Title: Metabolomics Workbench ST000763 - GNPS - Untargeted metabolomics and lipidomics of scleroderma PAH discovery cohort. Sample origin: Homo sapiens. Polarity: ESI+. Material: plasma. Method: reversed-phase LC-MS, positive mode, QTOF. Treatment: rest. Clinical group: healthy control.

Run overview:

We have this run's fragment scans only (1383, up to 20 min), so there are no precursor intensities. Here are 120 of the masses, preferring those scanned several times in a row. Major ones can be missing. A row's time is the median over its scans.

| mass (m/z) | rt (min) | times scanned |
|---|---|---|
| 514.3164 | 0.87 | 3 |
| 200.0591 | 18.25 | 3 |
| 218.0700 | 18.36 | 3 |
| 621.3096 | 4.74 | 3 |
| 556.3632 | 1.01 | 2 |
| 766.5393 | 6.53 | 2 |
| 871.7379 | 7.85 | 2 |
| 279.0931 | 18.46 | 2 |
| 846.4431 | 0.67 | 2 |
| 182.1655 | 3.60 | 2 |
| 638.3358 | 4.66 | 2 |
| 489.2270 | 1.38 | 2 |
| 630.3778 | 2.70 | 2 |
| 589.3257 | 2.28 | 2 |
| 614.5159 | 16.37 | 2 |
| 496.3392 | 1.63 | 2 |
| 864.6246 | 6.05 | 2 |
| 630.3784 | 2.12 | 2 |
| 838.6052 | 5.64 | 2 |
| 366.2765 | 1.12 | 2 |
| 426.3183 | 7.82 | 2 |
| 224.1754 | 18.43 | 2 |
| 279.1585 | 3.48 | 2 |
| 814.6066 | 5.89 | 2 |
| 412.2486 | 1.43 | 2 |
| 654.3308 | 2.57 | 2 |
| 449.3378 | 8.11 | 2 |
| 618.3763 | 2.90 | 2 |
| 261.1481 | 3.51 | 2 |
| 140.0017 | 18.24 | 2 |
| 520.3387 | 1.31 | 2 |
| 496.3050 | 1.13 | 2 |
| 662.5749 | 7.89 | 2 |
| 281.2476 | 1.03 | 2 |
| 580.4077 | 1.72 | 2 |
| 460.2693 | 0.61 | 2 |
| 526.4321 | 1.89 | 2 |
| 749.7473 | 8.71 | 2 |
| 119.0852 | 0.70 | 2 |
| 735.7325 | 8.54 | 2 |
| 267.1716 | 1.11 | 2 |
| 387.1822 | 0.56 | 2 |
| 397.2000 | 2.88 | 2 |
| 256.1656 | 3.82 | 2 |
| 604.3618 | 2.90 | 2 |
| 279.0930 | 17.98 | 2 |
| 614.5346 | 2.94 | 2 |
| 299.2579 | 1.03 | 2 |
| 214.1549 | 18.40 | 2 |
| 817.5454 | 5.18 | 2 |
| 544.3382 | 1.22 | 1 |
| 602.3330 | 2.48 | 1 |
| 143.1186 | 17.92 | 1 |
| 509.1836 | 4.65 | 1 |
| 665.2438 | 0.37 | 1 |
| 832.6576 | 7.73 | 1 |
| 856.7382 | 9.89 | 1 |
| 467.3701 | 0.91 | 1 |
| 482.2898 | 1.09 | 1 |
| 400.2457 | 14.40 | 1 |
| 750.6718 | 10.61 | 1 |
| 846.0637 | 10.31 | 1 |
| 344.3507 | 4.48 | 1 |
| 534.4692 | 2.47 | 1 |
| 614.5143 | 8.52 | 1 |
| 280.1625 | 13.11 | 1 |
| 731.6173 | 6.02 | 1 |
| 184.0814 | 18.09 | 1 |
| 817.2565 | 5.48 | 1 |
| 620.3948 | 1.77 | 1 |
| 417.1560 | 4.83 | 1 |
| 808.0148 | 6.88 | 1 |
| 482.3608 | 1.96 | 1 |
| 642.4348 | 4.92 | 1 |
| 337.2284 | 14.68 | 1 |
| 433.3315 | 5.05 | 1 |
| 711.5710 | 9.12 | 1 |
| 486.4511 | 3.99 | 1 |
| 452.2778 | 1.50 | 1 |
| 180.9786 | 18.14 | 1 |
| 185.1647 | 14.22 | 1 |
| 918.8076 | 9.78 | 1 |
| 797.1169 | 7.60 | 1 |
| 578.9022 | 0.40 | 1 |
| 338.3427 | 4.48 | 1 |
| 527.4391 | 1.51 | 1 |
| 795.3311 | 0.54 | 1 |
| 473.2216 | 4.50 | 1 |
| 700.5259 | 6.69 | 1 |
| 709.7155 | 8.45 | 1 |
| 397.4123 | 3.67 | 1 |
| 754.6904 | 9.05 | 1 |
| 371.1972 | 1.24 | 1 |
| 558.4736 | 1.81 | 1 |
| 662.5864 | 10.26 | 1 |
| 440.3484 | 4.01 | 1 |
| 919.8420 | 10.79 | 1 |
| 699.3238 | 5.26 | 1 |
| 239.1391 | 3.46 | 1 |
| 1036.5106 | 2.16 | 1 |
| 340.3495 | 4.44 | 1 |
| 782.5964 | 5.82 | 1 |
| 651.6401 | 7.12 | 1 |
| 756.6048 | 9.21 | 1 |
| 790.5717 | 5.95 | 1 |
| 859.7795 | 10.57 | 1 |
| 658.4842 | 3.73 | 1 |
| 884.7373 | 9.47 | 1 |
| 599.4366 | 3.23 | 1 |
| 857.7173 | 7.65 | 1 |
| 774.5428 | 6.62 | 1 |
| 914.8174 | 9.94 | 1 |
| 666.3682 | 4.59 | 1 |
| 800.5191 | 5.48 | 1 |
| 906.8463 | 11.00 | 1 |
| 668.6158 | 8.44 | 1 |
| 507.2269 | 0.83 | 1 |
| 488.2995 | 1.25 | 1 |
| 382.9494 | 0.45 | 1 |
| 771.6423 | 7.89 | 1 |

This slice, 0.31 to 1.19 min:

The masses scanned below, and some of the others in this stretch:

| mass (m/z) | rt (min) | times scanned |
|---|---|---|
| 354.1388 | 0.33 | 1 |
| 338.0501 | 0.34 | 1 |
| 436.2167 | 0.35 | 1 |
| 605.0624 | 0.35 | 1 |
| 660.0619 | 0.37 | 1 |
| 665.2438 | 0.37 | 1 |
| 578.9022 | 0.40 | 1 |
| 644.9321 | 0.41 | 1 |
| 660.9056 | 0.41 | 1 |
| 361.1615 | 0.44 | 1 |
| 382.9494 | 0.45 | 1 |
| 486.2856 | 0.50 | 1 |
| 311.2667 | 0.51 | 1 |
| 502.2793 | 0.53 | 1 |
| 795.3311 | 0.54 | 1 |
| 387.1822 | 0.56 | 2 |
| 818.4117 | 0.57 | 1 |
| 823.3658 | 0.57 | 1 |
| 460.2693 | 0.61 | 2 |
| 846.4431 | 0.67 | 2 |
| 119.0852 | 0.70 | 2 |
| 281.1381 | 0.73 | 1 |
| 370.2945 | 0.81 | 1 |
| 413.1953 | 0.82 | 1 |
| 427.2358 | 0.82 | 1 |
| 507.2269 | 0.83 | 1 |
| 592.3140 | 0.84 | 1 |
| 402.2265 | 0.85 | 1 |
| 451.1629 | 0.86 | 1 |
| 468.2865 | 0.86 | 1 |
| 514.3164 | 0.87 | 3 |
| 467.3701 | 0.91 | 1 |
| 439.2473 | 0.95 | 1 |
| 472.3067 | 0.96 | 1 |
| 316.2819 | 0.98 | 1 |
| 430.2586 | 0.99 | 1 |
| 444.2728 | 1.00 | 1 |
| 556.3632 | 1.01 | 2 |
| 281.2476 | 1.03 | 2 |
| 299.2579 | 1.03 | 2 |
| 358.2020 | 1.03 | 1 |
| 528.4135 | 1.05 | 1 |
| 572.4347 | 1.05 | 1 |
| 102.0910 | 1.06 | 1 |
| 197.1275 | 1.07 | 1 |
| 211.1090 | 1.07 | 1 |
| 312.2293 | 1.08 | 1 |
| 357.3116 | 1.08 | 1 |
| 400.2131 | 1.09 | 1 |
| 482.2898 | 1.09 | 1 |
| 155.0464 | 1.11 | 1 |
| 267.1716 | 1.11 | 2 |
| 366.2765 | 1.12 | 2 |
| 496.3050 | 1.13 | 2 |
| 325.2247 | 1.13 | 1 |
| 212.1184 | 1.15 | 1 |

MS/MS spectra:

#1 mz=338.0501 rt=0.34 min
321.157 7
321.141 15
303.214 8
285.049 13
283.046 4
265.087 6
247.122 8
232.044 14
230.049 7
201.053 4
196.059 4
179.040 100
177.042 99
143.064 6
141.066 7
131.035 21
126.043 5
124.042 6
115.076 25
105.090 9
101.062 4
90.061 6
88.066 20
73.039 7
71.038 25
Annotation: Low-mass fragments fit 115.076 C6H11O2+, 105.090 C5H13O2+.

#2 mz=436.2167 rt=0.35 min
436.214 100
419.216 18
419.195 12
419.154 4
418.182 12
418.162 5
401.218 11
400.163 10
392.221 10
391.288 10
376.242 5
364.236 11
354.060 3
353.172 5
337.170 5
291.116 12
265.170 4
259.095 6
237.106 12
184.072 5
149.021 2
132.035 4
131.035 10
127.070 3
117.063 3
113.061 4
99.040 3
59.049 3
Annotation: Low-mass fragments fit 59.049 C3H7O+.

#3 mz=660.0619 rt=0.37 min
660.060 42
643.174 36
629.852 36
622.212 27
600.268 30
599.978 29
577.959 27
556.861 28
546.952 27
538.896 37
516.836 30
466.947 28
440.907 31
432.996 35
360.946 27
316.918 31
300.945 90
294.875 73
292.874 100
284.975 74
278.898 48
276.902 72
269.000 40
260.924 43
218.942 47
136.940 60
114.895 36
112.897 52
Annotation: Reads as inorganic or metal-containing ion.

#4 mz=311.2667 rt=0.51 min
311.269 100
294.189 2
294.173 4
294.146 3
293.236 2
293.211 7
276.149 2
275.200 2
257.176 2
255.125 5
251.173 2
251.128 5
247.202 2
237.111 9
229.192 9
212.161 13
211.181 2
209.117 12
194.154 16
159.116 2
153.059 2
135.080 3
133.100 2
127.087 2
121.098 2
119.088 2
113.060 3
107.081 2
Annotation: Low-mass fragments fit 107.081 C3H11N2O2+.

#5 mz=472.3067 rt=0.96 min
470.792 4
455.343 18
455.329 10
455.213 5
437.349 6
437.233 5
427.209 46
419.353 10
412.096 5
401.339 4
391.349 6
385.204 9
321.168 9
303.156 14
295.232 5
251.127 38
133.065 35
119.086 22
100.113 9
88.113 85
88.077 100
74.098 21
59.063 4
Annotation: Low-mass fragments fit 119.086 C9H11+, 88.077 C4H10NO+.

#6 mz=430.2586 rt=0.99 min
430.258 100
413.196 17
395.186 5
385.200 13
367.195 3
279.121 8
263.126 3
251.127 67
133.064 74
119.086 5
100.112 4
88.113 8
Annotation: Losses from the precursor: C2H7N to 385.200. Low-mass fragments fit 119.086 C9H11+, 100.112 C6H14N+, 88.113 C5H14N+.

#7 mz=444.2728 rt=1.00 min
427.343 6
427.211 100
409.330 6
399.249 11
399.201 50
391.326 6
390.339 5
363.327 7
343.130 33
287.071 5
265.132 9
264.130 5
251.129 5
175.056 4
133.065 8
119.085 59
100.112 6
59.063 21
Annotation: Low-mass fragments fit 119.085 C9H11+, 100.112 C6H14N+.

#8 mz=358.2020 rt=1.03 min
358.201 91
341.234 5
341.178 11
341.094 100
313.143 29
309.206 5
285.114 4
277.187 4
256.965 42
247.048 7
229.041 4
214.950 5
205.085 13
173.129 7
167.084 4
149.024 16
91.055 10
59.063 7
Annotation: Losses from the precursor: C2H7N to 313.143. Low-mass fragments fit 91.055 C7H7+.

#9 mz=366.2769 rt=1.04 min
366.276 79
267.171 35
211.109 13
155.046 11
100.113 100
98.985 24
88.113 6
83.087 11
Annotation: Tentative composition C18H41NO4P+. Likely class: Organic phosphoric acids and derivatives.
Peak assignments:
  366.276 C18H41NO4P+ precursor
  267.171 C12H28O4P+ (loss of C6H13N)
  211.109 C8H20O4P+
  155.046 C4H12O4P+
  100.113 C6H14N+
  98.985 H4O4P+
  88.113 C5H14N+

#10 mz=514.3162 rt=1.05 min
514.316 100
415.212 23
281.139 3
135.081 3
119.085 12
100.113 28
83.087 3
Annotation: Tentative composition C30H44NO6+. This scan alone may not settle the call.
Peak assignments:
  514.316 C30H44NO6+ precursor
  415.212 C24H31O6+ (loss of C6H13N)
  281.139 C15H21O5+
  135.081 C9H11O+
  119.085 C9H11+
  100.113 C6H14N+

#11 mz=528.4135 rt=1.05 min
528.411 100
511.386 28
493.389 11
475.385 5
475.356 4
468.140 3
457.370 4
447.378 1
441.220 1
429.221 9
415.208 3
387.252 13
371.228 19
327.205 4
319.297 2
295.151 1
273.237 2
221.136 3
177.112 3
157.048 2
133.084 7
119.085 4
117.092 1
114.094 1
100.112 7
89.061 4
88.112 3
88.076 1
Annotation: Tentative composition C26H58NO9+.
Peak assignments:
  528.411 C26H58NO9+ precursor
  511.386 C26H55O9+ (loss of NH3)
  371.228 C16H35O9+
  177.112 C8H17O4+
  119.085 C9H11+
  117.092 C6H13O2+

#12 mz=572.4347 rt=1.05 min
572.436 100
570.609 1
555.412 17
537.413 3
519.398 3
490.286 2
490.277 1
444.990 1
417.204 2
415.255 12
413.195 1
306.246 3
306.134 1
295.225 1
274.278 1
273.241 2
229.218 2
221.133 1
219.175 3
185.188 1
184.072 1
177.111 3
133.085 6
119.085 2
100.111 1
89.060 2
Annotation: Tentatively CCCCCCCCCCOCCOCCOCCOCCOCCOCCOCCOCCOCCO or a related isomer (C28H58O10, [M+NH4]+). This scan alone may not settle the call.
Peak assignments:
  572.436 C28H62NO10+ precursor
  555.412 C28H59O10+ (loss of NH3)
  415.255 C18H39O10+
  221.133 C17H17+
  219.175 C15H23O+
  119.085 C9H11+
  89.060 C4H9O2+

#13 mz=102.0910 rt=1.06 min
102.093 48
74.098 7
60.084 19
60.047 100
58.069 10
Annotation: Tentative composition C5H12NO+.

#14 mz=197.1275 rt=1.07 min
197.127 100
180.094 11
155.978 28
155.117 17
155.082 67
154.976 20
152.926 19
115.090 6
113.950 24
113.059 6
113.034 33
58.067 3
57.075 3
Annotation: Losses from the precursor: C2H2O to 155.117. Low-mass fragments fit 113.034 C4H5N2O2+.

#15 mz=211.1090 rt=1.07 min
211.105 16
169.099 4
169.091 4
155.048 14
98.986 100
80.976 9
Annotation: Composition C8H20O4P+; not identified further. This scan alone may not settle the call. Much of the strong signal is not assigned to this ion.

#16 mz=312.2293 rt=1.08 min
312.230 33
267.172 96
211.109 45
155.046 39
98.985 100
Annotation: Ion C14H35NO4P+, likely [M+NH4]+ of C14H31O4P; structure open. Likely class: Organic phosphoric acids and derivatives.
Possible structures for C14H31O4P [M+NH4]+ (probability):
  dibutyl hexyl phosphate, CCCCCCOP(=O)(OCCCC)OCCCC (0.11)
  butyl ethyl octyl phosphate, CCCCCCCCOP(=O)(OCC)OCCCC (0.04)
  other (0.85)
Peak assignments:
  312.230 C14H35NO4P+ precursor
  267.172 C12H28O4P+ (loss of C2H7N)
  211.109 C8H20O4P+
  155.046 C4H12O4P+
  98.985 H4O4P+

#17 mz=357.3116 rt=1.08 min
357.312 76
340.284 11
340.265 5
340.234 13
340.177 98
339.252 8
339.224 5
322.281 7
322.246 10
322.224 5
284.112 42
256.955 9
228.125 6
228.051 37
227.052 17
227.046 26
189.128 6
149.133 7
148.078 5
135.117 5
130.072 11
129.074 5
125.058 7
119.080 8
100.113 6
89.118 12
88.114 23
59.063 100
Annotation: Losses from the precursor: NH3 to 340.284. Low-mass fragments fit 149.133 C11H17+, 100.113 C6H14N+.

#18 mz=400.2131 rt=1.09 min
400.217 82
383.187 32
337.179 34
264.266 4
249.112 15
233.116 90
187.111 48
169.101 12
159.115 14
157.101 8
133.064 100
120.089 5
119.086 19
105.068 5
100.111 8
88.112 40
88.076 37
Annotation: Losses from the precursor: NH3 to 383.187. Low-mass fragments fit 169.101 C13H13+, 157.101 C12H13+, 119.086 C9H11+, 100.111 C6H14N+, 88.112 C5H14N+, 88.076 C4H10NO+. Tentative formulas, best first: C23H30NO5+ 0.27.

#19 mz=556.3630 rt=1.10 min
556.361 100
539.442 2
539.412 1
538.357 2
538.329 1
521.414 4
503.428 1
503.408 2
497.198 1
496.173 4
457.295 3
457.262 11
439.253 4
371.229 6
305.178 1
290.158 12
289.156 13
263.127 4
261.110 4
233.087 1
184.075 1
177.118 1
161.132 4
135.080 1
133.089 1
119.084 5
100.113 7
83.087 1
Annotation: Tentative composition C33H50NO6+. This spectrum alone may not be enough to confirm it.

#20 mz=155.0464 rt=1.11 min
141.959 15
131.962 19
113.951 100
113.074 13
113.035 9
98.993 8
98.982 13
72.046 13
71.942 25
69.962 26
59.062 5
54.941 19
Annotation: Reads as inorganic or metal-containing ion. Possibly formed in the source.

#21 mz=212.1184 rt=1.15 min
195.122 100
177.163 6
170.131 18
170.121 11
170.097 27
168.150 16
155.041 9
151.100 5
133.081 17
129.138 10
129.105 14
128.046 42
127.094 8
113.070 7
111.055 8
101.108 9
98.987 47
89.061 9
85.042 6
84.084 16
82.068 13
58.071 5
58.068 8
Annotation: Low-mass fragments fit 170.097 C12H12N+, 101.108 C5H13N2+.

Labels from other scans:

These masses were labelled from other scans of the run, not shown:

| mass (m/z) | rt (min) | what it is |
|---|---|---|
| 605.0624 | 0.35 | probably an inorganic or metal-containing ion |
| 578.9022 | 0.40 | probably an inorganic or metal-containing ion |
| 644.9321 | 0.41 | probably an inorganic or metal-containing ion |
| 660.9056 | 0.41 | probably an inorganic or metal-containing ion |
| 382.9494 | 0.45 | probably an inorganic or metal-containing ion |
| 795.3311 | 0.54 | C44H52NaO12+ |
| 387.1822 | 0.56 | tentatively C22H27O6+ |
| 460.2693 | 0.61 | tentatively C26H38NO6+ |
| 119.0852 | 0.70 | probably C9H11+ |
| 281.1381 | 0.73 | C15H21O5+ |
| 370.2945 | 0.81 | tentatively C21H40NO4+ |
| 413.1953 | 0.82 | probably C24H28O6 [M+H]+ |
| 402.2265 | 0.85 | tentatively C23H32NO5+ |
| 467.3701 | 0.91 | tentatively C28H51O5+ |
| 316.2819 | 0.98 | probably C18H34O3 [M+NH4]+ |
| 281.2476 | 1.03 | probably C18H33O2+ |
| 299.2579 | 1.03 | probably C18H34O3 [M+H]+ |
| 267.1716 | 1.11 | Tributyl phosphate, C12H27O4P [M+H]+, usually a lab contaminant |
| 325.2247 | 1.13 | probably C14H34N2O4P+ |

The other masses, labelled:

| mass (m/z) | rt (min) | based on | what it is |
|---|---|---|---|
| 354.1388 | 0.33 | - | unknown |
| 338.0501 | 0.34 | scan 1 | unknown |
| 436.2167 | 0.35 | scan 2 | unknown |
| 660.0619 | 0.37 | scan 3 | probably an inorganic or metal-containing ion |
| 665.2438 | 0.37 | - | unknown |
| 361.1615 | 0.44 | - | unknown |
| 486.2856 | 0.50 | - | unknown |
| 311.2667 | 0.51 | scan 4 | unknown |
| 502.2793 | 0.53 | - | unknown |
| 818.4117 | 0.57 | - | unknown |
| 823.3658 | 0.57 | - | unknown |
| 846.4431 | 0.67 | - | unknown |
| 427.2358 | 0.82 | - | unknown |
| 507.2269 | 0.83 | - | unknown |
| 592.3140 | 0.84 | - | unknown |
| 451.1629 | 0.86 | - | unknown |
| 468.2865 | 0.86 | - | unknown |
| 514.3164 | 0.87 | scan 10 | tentatively C30H44NO6+ |
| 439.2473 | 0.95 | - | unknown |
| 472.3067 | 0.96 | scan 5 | unknown |
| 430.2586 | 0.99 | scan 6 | unknown |
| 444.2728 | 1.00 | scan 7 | unknown |
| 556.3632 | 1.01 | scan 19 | tentatively C33H50NO6+ |
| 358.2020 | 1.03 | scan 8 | unknown |
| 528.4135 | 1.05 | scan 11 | tentatively C26H58NO9+ |
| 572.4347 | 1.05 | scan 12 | tentatively CCCCCCCCCCOCCOCCOCCOCCOCCOCCOCCOCCOCCO or an isomer, C28H58O10 [M+NH4]+, usually a lab contaminant |
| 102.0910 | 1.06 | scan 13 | tentatively C5H12NO+ |
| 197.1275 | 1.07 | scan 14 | unknown |
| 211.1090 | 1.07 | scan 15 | probably C8H20O4P+ (the spectrum may be mixed) |
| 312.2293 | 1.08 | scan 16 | probably C14H31O4P [M+NH4]+ |
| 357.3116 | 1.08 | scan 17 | unknown |
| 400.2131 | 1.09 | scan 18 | unknown |
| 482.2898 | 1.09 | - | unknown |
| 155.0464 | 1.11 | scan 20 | probably an inorganic or metal-containing ion |
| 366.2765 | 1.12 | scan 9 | tentatively C18H41NO4P+ |
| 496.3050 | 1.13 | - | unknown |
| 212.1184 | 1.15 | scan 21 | unknown |